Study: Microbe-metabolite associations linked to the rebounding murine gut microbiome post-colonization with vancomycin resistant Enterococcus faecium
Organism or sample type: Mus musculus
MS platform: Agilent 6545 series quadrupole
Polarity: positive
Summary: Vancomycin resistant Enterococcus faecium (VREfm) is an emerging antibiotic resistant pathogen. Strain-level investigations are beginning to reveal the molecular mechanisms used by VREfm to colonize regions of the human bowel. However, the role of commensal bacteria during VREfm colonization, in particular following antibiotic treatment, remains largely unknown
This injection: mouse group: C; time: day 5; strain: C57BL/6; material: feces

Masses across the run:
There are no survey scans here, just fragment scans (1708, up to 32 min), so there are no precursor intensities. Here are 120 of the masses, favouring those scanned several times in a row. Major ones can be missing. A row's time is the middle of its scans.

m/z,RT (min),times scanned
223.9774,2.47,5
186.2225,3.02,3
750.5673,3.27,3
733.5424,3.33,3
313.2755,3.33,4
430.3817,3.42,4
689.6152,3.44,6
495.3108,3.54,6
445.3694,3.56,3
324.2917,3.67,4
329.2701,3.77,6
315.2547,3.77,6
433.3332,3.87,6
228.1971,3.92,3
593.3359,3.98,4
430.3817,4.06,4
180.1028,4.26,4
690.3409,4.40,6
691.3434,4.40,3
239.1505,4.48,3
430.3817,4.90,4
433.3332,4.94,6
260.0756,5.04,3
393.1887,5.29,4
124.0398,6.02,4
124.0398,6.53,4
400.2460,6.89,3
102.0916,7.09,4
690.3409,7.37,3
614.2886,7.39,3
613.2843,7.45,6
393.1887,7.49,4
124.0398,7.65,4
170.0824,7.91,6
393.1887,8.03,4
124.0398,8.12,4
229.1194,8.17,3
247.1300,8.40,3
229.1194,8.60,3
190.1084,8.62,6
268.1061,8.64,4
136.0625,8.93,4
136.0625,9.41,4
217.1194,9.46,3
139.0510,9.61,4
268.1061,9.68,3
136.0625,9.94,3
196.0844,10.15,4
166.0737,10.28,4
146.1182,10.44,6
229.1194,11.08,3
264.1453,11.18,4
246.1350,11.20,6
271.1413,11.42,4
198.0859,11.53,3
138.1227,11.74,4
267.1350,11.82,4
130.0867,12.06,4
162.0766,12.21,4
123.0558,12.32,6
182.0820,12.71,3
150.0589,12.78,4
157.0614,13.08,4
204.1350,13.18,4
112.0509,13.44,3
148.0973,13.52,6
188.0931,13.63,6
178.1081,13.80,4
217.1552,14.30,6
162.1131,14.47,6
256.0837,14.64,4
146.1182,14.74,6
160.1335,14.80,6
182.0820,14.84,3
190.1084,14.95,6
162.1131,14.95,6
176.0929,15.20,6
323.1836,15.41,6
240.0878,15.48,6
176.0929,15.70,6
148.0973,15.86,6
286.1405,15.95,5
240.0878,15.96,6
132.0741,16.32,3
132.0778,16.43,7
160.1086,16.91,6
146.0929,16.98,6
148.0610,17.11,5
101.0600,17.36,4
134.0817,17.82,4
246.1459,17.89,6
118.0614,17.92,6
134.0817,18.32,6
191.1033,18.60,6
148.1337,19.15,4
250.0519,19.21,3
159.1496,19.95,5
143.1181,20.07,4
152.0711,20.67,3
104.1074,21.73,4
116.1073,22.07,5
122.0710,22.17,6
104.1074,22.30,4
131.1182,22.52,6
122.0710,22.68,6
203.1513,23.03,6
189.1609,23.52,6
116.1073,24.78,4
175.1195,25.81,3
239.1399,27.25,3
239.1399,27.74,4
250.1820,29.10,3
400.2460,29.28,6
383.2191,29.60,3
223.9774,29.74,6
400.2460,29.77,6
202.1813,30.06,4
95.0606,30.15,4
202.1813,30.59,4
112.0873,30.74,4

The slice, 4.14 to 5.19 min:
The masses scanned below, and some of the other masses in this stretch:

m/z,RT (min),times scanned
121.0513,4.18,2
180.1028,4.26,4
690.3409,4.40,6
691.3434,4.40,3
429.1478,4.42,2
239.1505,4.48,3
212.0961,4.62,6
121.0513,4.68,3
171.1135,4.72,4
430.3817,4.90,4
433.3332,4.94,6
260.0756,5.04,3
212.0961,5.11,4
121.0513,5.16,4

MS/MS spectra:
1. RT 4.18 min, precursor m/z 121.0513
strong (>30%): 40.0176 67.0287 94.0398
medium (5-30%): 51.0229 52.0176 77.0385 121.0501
Assigned ions: 94.0398 C4H4N3+, 67.0287 C3H3N2+, 52.0176 C3H2N+, 40.0176 C2H2N+. [M+H]+, C5H4N4, c1nc2cncnc2[nH]1, Purine [level 2]

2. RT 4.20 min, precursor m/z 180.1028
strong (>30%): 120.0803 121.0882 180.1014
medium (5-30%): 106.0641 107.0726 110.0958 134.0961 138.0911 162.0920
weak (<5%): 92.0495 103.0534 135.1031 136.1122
Peaks explained: 138.0911 C8H12NO+, 120.0803 C8H10N+. Composition C10H14NO2+; not identified further.

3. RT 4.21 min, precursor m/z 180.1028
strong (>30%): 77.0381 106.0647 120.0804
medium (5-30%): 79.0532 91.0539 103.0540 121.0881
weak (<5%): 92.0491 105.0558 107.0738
Assigned ions: 120.0804 C8H10N+, 106.0647 C7H8N+, 103.0540 C8H7+, 77.0381 C6H5+. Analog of 2-Hydroxy-N-phenylpropanamide (CC(O)C(=O)Nc1ccccc1); mass difference +14.0157, +CH2. So [M+H]+ of C10H13NO2. The scaffold is a hypothesis.

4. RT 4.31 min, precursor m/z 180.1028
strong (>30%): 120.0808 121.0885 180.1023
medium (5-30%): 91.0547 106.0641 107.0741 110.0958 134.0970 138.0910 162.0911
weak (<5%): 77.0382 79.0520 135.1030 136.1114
Fragment formulas: 138.0910 C8H12NO+, 120.0808 C8H10N+, 110.0958 C7H12N+. Composition C10H14NO2+; not identified further.

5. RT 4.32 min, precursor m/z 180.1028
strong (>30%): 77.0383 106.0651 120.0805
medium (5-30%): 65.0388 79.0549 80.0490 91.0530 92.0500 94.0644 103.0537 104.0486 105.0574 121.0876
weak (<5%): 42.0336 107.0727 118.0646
Fragments: 120.0805 C8H10N+, 106.0651 C7H8N+, 103.0537 C8H7+, 79.0549 C6H7+, 77.0383 C6H5+, 65.0388 C5H5+. C10H14NO2+; most likely C10H13NO2 as [M+H]+. No structure assigned.
Ranked candidates for C10H13NO2 [M+H]+: 3-(4-amino-3-methylphenyl)propanoic acid, Cc1cc(CCC(=O)O)ccc1N 0.06 | 3-(6,7-dihydro-5H-pyrrolizin-3-yl)propanoic acid, O=C(O)CCc1ccc2n1CCC2 0.05 | not listed 0.89

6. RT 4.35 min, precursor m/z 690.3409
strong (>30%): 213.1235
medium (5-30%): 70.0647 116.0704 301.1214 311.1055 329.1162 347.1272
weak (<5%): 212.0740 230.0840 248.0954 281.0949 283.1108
Fragment formulas: 213.1235 C10H17N2O3+, 70.0647 C4H8N+. Composition C30H52N5O11S+; not identified further.

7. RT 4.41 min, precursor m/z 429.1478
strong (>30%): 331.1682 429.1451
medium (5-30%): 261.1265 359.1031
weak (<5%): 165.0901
Fragments: 359.1031 C11H24N2O7PS+, 331.1682 C15H27N2O4S+, 261.1265 C11H21N2O3S+, 165.0901 C10H13O2+. C15H30N2O8PS+; most likely C15H29N2O8PS as [M+H]+. No structure assigned.
Ranked candidates for C15H29N2O8PS [M+H]+: butanoyl-4'-phosphopantetheine, CCCC(=O)SCCNC(=O)CCNC(=O)C(O)C(C)(C)COP(=O)(O)O 0.10 | not listed 0.90

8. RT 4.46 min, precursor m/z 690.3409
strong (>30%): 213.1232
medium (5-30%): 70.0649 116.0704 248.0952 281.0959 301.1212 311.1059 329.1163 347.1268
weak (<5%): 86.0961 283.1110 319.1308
Fragment formulas: 213.1232 C10H17N2O3+, 70.0649 C4H8N+. Composition C30H52N5O11S+; not identified further.

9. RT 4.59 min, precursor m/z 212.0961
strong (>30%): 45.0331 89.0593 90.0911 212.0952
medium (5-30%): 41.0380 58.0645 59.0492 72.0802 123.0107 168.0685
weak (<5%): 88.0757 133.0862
Assigned product ions: 168.0685 C5H14NO3S+, 123.0107 C3H7O3S+, 90.0911 C4H12NO+, 89.0593 C4H9O2+, 72.0802 C4H10N+, 45.0331 C2H5O+. Composition C7H18NO4S+; not identified further.

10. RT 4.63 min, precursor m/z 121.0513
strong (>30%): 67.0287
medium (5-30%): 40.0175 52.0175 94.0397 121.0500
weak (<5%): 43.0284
Losses: CHN (hydrogen cyanide) to 94.0397. Level 2: Purine | C5H4N4 | [M+H]+ | c1ncc2nc[nH]c2n1

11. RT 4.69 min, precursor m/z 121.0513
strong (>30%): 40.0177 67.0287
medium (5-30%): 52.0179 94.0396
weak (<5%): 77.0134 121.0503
Fragments: 94.0396 C4H4N3+, 67.0287 C3H3N2+, 40.0177 C2H2N+. Purine, C5H4N4, [M+H]+, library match (level 2). SMILES c1ncc2nc[nH]c2n1 Stereochemistry is not determined.

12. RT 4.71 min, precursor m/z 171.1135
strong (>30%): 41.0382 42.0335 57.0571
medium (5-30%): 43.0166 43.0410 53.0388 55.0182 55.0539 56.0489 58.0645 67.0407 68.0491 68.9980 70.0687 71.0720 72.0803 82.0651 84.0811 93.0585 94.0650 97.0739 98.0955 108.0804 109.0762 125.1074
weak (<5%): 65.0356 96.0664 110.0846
Fragment formulas: 125.1074 C7H13N2+, 108.0804 C7H10N+, 68.0491 C4H6N+, 58.0645 C3H8N+, 42.0335 C2H4N+, 41.0382 C3H5+. Composition C8H15N2O2+; not identified further.

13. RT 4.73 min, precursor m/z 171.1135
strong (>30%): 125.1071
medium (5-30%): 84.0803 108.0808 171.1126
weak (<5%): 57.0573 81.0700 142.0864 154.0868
Peaks explained: 125.1071 C7H13N2+, 108.0808 C7H10N+, 84.0803 C5H10N+. C8H15N2O2+; most likely C8H14N2O2 as [M+H]+. No structure assigned.

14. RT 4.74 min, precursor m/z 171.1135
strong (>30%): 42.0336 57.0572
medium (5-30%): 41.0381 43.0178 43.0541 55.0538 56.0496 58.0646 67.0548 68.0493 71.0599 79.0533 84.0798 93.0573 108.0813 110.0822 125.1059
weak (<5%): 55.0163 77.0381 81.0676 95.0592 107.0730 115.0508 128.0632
Fragment formulas: 68.0493 C4H6N+, 56.0496 C3H6N+, 55.0538 C4H7+, 43.0178 C2H3O+, 42.0336 C2H4N+, 41.0381 C3H5+. C8H15N2O2+; most likely C8H14N2O2 as [M+H]+. No structure assigned.

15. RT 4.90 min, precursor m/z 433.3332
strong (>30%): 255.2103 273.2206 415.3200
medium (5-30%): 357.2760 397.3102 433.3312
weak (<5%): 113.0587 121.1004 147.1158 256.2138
Assigned product ions: 415.3200 C27H43O3+, 273.2206 C19H29O+. Composition C27H45O4+; not identified further.

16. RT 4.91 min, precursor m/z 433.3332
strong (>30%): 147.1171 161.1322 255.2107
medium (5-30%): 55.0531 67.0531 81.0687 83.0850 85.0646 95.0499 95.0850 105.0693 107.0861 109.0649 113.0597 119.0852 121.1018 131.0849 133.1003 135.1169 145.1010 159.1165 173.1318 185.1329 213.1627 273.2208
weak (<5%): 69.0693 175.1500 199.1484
Fragments: 255.2107 C19H27+, 161.1322 C12H17+, 147.1171 C11H15+. C27H45O4+; most likely C27H44O4 as [M+H]+. No structure assigned.

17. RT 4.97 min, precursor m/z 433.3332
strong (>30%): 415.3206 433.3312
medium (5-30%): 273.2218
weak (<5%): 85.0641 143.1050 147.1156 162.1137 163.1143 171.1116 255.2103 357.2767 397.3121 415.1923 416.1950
Precursor loses H2O to 415.3206. C27H45O4+; most likely C27H44O4 as [M+H]+. No structure assigned. This scan alone may not settle the call.

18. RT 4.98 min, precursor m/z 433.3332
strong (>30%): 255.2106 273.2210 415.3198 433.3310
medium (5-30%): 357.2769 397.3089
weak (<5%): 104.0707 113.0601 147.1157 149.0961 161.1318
Assigned product ions: 415.3198 C27H43O3+, 273.2210 C19H29O+, 255.2106 C19H27+. Composition C27H45O4+; not identified further.

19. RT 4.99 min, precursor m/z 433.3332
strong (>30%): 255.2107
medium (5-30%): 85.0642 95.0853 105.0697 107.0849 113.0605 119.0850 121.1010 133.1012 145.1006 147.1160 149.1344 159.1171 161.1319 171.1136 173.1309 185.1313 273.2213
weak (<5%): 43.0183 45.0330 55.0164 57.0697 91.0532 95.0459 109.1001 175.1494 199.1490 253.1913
Fragments: 255.2107 C19H27+, 147.1160 C11H15+. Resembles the [M+H]+ spectrum of Tigogenin (CC1CCC2(OC1)OC1CC3C4CCC5CC(O)CCC5(C)C4CCC3(C)C1C2C, m/z 417.3363); the precursor differs by +O. That gives C27H44O4 ([M+H]+). Treat the relationship as a lead only.

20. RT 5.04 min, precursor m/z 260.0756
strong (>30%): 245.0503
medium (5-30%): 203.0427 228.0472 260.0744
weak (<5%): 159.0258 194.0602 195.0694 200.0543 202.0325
C14H14NO2S+; most likely C14H13NO2S as [M+H]+. No structure assigned.
Ranked candidates for C14H13NO2S [M+H]+: COC(=O)C1=CSC(C)c2c1[nH]c1ccccc21 0.07 | 3,7-dimethoxy-10H-phenothiazine, COc1ccc2c(c1)Sc1cc(OC)ccc1N2 0.06 | not listed 0.87

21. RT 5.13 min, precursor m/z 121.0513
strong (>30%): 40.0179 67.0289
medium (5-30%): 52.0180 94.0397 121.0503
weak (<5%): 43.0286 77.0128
Fragment formulas: 94.0397 C4H4N3+, 67.0289 C3H3N2+, 52.0180 C3H2N+, 40.0179 C2H2N+. Level 2: Purine | C5H4N4 | [M+H]+ | c1ncc2nc[nH]c2n1 Regioisomers cannot be ruled out by MS2.

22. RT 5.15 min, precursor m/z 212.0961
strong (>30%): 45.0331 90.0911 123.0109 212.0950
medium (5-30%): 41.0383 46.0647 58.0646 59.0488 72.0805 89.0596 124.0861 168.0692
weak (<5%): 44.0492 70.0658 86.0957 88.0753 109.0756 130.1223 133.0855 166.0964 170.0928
Assigned product ions: 90.0911 C4H12NO+, 45.0331 C2H5O+. Composition C7H18NO4S+; not identified further.

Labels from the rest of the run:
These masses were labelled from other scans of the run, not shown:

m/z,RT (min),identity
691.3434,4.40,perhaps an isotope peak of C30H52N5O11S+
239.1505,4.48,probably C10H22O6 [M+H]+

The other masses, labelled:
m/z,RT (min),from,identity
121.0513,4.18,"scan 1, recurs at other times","putatively Purine, C5H4N4 [M+H]+ (perhaps background, or a peak's tail)"
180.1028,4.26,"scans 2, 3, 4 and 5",probably C10H13NO2 [M+H]+
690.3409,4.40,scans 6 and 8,C30H52N5O11S+
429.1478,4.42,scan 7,probably C15H29N2O8PS [M+H]+
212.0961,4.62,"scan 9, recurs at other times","C7H18NO4S+ (perhaps background, or a peak's tail)"
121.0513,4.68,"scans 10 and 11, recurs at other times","putatively Purine, C5H4N4 [M+H]+ (perhaps background, or a peak's tail)"
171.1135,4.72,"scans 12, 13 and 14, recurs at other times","probably C8H14N2O2 [M+H]+ (perhaps background, or a peak's tail)"
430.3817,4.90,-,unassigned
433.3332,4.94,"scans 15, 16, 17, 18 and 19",probably C27H44O4 [M+H]+
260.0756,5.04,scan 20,probably C14H13NO2S [M+H]+
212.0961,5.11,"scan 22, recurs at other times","C7H18NO4S+ (perhaps background, or a peak's tail)"
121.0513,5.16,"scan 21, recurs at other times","putatively Purine, C5H4N4 [M+H]+ (perhaps background, or a peak's tail)"